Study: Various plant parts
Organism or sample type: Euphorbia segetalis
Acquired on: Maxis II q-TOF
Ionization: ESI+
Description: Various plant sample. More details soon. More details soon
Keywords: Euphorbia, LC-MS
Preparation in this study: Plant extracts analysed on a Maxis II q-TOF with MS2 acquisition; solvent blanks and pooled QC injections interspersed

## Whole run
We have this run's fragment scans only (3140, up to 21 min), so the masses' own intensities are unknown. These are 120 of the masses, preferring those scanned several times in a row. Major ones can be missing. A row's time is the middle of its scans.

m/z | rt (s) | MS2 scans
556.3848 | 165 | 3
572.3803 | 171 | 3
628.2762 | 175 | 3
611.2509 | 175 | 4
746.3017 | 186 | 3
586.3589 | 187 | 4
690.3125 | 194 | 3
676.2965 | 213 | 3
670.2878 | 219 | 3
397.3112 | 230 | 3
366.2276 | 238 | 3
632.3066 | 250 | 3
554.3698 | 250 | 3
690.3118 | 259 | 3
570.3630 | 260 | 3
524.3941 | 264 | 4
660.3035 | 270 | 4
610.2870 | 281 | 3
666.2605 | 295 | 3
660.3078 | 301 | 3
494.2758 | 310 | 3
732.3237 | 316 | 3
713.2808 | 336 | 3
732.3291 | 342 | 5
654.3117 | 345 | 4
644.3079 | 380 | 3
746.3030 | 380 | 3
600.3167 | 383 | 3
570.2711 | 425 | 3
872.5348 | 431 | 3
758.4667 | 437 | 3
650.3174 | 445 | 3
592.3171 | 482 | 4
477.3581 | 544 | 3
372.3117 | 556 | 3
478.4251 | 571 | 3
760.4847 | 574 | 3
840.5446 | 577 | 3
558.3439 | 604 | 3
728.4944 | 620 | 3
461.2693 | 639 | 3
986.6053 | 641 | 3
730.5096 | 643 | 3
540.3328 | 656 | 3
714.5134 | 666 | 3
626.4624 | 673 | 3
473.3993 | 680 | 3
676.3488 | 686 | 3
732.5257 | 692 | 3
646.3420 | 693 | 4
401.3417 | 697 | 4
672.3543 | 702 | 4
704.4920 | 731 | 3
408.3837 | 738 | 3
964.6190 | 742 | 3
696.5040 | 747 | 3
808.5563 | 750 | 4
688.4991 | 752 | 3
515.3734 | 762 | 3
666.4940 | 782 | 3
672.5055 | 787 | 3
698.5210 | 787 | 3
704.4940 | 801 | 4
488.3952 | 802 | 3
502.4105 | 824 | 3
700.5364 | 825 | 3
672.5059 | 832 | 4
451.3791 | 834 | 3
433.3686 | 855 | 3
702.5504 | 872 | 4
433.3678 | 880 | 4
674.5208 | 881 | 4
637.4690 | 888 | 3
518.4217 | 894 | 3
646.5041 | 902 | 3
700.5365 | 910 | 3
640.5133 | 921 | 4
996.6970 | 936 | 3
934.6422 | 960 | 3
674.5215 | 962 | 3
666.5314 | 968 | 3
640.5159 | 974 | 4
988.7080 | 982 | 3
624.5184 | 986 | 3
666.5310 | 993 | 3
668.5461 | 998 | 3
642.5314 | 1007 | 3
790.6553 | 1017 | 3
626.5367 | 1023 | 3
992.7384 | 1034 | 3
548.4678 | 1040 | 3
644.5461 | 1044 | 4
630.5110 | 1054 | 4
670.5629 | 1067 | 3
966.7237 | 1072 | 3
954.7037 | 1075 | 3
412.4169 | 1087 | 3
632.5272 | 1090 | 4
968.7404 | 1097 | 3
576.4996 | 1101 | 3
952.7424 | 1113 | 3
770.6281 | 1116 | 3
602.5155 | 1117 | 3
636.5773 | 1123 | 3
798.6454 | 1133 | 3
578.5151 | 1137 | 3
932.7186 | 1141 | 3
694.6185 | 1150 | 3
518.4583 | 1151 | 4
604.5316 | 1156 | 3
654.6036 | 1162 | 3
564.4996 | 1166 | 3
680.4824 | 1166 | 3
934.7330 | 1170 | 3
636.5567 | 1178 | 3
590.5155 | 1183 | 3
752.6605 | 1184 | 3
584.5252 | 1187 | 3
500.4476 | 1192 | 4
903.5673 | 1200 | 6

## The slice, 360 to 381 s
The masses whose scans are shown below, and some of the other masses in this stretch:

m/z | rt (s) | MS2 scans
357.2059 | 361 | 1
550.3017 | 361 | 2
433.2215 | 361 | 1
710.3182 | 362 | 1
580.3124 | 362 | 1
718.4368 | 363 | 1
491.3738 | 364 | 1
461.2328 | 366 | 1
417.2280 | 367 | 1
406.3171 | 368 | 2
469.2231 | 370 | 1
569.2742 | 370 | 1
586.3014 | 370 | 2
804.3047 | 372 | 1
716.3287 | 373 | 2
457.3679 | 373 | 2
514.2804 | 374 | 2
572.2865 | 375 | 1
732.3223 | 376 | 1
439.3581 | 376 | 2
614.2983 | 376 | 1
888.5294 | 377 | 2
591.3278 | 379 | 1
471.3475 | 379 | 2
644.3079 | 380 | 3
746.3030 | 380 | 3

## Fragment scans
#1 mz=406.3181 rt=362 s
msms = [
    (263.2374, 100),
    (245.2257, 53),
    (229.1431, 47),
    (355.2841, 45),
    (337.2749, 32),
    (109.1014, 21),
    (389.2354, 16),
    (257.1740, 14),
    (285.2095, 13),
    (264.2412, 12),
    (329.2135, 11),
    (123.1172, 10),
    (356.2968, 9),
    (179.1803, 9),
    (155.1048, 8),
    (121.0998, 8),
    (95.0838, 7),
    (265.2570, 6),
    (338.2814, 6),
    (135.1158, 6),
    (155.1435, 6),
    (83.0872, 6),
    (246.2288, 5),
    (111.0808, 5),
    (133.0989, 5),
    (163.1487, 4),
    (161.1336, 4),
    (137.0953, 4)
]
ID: Fragments with one fitting formula: 135.1158 C10H15+, 123.1172 C9H15+, 111.0808 C7H11O+, 109.1014 C8H13+. Tentative formulas, best first: C21H44NO6+, score 0.12.

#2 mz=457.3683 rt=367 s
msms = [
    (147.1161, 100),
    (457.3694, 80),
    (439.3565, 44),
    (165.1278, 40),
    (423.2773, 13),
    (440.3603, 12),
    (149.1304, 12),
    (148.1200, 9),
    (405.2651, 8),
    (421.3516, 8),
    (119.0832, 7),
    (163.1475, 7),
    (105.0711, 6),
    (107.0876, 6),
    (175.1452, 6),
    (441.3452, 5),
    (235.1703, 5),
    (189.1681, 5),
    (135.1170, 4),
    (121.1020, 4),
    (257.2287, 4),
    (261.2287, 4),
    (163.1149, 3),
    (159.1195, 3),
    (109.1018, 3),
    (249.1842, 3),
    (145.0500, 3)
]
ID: Losses from the precursor: H2O to 439.3565. Fragments with one fitting formula: 163.1475 C12H19+, 147.1161 C11H15+.

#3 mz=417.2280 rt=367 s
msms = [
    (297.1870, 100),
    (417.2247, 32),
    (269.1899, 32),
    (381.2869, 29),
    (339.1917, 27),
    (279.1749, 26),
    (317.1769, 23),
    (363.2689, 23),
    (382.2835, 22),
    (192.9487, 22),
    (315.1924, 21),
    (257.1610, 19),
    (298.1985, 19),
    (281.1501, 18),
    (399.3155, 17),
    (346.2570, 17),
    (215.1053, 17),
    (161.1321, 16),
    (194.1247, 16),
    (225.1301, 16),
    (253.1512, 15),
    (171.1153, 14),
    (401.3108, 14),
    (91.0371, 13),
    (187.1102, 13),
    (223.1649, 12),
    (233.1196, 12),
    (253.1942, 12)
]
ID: Ion formula probably C24H33O6+. Much of the strong signal is not assigned to this ion.

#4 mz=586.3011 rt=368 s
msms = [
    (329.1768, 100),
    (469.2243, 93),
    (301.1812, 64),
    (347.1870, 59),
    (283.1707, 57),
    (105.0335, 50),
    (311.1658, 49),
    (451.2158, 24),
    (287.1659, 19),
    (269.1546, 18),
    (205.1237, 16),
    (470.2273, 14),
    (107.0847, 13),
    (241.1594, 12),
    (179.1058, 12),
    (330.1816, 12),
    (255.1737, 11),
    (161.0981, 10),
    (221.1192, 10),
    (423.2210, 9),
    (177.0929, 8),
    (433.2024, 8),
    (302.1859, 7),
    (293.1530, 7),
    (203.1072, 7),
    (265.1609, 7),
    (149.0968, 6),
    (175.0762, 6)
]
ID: Composition C32H44NO9+; not identified further. Estimated probability 1.00.
Annotated peaks: 105.0335 C7H5O+; 107.0847 C8H11+; 179.1058 C11H15O2+; 255.1737 C18H23O+; 287.1659 C21H21N+•; 293.1530 C20H21O2+; 301.1812 C22H23N+•; 311.1658 C23H21N+•; 329.1768 C23H23NO+•; 347.1870 C23H25NO2+•; 469.2243 C30H31NO4+•

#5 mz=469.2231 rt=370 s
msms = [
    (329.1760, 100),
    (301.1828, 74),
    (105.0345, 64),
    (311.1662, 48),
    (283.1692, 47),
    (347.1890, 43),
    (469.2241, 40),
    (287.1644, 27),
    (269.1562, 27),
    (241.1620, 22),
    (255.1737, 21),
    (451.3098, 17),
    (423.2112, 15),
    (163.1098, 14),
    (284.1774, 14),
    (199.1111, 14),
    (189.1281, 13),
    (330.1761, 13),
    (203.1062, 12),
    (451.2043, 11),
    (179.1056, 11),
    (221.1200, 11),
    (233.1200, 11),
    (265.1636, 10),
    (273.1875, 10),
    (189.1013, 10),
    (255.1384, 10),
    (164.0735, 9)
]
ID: No confident match or formula.

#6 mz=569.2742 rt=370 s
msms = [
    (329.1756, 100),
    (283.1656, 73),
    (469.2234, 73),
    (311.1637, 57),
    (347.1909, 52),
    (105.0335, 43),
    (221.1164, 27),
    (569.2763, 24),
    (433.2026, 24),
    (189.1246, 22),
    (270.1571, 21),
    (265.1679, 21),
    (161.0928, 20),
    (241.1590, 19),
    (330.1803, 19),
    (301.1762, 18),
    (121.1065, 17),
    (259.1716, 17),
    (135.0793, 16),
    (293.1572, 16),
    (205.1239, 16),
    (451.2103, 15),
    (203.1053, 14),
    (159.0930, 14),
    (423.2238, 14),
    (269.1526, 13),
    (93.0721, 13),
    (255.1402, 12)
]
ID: Ion formula probably C32H41O9+. This ion alone may not settle the call.

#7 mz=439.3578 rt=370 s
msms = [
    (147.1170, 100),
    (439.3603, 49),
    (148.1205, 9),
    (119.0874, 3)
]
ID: Composition C30H47O2+; not identified further. This scan alone may not settle the call. Estimated probability 0.95.
Annotated peaks: 147.1170 C11H15+; 439.3603 precursor

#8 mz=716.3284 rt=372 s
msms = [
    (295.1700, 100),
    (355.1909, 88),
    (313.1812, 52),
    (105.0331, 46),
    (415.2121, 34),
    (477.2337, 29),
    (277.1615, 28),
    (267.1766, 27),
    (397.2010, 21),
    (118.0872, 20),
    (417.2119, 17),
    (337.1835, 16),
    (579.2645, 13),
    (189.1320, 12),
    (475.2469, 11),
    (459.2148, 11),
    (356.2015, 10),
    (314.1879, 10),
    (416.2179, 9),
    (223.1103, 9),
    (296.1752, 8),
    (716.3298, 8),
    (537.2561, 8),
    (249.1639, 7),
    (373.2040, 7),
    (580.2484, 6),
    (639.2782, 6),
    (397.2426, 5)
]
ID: Composition C37H50NO13+; not identified further. Estimated probability 1.00.
Annotated peaks: 105.0331 C7H5O+; 223.1103 C16H15O+; 249.1639 C19H21+; 313.1812 C23H23N+•; 337.1835 C15H29O8+; 355.1909 C22H27O4+; 356.2015 C25H26NO+; 397.2010 C24H29O5+; 397.2426 C18H37O9+; 415.2121 C24H31O6+; 417.2119 C20H33O9+; 459.2148 C29H31O5+; 475.2469 C30H35O5+; 477.2337 C22H37O11+; 579.2645 C29H41NO11+•; 639.2782 C35H43O11+; 716.3298 precursor

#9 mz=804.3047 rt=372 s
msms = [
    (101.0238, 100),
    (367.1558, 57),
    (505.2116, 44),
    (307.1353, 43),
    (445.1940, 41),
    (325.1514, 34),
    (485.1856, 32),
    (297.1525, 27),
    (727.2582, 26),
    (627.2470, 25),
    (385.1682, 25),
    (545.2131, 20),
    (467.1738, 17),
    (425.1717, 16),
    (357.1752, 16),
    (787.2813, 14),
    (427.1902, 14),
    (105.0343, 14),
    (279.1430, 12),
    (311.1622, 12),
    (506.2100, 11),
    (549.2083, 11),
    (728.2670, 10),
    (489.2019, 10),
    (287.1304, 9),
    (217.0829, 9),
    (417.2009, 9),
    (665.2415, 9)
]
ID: Fragments with one fitting formula: 101.0238 C4H5O3+.

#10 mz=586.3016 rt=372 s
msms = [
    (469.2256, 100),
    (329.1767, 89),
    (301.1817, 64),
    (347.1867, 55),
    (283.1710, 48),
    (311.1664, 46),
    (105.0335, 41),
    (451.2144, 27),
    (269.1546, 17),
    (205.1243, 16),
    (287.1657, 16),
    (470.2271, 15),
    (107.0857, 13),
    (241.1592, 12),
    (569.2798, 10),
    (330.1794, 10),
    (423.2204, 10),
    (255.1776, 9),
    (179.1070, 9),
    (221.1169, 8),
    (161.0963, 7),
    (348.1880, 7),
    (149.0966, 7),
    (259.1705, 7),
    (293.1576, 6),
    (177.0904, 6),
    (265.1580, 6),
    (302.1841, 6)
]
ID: Composition C32H44NO9+; not identified further. Estimated probability 1.00.
Annotated peaks: 105.0335 C7H5O+; 107.0857 C8H11+; 149.0966 C10H13O+; 161.0963 C11H13O+; 177.0904 C11H13O2+; 179.1070 C11H15O2+; 221.1169 C13H17O3+; 241.1592 C17H21O+; 265.1580 C19H21O+; 287.1657 C21H21N+•; 293.1576 C13H25O7+; 301.1817 C22H23N+•; 311.1664 C23H21N+•; 329.1767 C23H23NO+•; 347.1867 C23H25NO2+•; 451.2144 C30H29NO3+•; 469.2256 C30H31NO4+•

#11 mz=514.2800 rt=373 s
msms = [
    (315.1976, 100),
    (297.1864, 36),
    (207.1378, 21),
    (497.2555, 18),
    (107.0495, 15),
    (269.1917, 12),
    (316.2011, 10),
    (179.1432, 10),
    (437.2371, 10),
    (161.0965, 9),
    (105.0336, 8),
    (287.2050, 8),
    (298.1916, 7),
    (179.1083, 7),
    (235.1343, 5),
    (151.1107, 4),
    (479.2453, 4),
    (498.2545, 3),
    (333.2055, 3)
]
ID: Composition C29H40NO7+; not identified further. Estimated probability 1.00.
Annotated peaks: 105.0336 C7H5O+; 107.0495 C7H7O+; 161.0965 C11H13O+; 179.1432 C12H19O+; 207.1378 C13H19O2+; 315.1976 C23H25N+•

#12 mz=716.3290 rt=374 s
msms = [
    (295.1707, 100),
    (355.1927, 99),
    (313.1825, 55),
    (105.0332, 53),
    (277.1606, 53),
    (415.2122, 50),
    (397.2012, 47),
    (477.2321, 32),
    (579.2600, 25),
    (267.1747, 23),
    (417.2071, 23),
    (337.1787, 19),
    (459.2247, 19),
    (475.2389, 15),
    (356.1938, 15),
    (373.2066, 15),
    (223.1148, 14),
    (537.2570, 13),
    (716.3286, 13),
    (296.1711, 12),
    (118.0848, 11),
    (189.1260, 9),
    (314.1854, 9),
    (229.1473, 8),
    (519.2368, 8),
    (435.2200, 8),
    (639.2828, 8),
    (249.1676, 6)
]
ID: Composition C37H50NO13+; not identified further. Estimated probability 1.00.
Annotated peaks: 105.0332 C7H5O+; 189.1260 C13H17O+; 267.1747 C19H23O+; 313.1825 C23H23N+•; 337.1787 C22H25O3+; 355.1927 C25H25NO+•; 373.2066 C15H33O10+; 397.2012 C24H29O5+; 415.2122 C24H31O6+; 435.2200 C20H35O10+; 459.2247 C25H33NO7+•; 475.2389 C19H39O13+; 477.2321 C22H37O11+; 519.2368 C31H35O7+; 537.2570 C27H39NO10+•; 716.3286 precursor

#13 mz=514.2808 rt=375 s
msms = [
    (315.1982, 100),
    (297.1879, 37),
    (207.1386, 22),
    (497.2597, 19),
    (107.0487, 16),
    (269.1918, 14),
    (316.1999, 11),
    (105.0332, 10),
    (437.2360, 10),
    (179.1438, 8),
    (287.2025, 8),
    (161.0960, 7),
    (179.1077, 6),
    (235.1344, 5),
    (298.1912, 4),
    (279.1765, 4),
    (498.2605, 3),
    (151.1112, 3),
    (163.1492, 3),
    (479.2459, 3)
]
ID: Ion formula probably C29H40NO7+. This ion alone may not settle the call. Estimated probability 0.66.
Annotated peaks: 105.0332 C7H5O+; 107.0487 C7H7O+; 161.0960 C11H13O+; 315.1982 C23H25N+•

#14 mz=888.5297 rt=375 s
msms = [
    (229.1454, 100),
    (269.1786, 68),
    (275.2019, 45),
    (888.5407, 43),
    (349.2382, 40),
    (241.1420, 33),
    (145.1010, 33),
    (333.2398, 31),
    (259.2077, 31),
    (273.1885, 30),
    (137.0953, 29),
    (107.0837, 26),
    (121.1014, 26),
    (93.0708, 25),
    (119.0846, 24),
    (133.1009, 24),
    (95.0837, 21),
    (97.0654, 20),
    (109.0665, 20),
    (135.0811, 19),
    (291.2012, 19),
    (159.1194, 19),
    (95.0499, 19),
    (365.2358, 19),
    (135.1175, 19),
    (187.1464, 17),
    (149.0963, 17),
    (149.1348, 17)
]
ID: Fragments with one fitting formula: 149.0963 C10H13O+, 145.1010 C11H13+, 119.0846 C9H11+.

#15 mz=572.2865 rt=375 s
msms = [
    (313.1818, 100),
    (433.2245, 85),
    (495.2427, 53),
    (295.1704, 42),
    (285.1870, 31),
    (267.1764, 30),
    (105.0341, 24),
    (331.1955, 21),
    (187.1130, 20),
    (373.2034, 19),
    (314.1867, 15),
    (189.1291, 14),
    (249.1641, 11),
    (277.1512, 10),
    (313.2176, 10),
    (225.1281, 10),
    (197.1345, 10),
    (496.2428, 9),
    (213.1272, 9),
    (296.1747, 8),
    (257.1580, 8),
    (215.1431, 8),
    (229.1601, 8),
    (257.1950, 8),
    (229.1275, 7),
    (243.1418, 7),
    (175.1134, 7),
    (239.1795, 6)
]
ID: Composition C31H42NO9+; not identified further. This scan alone may not settle the call. Estimated probability 0.94.
Annotated peaks: 105.0341 C7H5O+; 213.1272 C15H17O+; 215.1431 C15H19O+; 239.1795 C18H23+; 249.1641 C19H21+; 313.1818 C23H23N+•; 373.2034 C25H27NO2+•; 433.2245 C27H31NO4+•; 495.2427 C25H37NO9+•

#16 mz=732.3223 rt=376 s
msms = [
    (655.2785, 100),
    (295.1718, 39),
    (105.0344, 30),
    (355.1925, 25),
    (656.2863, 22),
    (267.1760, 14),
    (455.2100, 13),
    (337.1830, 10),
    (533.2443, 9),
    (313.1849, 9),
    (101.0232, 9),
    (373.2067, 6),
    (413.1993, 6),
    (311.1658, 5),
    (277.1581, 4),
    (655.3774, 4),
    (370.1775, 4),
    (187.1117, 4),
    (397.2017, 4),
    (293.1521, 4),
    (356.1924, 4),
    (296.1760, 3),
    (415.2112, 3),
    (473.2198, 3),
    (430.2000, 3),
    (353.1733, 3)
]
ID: Composition C37H50NO14+; not identified further.

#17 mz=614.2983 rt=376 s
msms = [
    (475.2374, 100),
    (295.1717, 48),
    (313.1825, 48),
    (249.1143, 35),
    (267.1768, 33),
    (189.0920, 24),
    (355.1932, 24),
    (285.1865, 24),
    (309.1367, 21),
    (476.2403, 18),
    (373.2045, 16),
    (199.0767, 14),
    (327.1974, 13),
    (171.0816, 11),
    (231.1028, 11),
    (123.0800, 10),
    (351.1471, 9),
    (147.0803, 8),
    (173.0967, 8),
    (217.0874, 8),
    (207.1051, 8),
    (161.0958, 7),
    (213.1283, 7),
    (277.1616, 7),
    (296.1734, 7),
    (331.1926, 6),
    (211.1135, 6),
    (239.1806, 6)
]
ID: Composition C33H44NO10+; not identified further.

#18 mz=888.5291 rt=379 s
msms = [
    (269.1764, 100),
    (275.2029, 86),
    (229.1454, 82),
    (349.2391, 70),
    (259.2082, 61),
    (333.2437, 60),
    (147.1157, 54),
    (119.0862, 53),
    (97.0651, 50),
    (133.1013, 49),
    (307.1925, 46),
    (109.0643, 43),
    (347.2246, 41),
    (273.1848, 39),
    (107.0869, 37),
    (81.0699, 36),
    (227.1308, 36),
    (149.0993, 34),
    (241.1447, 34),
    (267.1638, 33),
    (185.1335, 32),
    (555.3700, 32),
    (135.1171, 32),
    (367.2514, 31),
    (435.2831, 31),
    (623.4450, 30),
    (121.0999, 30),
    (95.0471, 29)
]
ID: Fragments with one fitting formula: 147.1157 C11H15+, 135.1171 C10H15+, 97.0651 C6H9O+, 81.0699 C6H9+.

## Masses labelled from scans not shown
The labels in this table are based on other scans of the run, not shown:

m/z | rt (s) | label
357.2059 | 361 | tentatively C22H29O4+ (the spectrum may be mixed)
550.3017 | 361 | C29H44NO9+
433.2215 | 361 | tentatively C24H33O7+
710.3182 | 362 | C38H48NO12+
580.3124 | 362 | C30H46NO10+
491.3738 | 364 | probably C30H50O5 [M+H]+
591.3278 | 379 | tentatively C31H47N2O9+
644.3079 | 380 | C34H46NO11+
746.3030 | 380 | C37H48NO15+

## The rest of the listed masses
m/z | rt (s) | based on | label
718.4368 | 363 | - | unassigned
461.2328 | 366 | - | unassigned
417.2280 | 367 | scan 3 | tentatively C24H33O6+ (the spectrum may be mixed)
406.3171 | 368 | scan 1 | unassigned
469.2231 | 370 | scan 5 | unassigned
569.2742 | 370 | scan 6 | tentatively C32H41O9+
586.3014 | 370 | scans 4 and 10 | C32H44NO9+
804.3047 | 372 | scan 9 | unassigned
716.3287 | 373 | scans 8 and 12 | C37H50NO13+
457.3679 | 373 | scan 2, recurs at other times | unassigned (perhaps background, or a peak's tail)
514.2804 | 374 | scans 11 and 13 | C29H40NO7+
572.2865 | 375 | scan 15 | probably C31H42NO9+
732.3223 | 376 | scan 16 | probably C37H50NO14+
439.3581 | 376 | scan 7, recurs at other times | probably C30H47O2+ (perhaps background, or a peak's tail)
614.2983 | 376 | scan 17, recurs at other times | probably C33H44NO10+ (perhaps background, or a peak's tail)
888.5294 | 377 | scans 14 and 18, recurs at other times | unassigned (perhaps background, or a peak's tail)
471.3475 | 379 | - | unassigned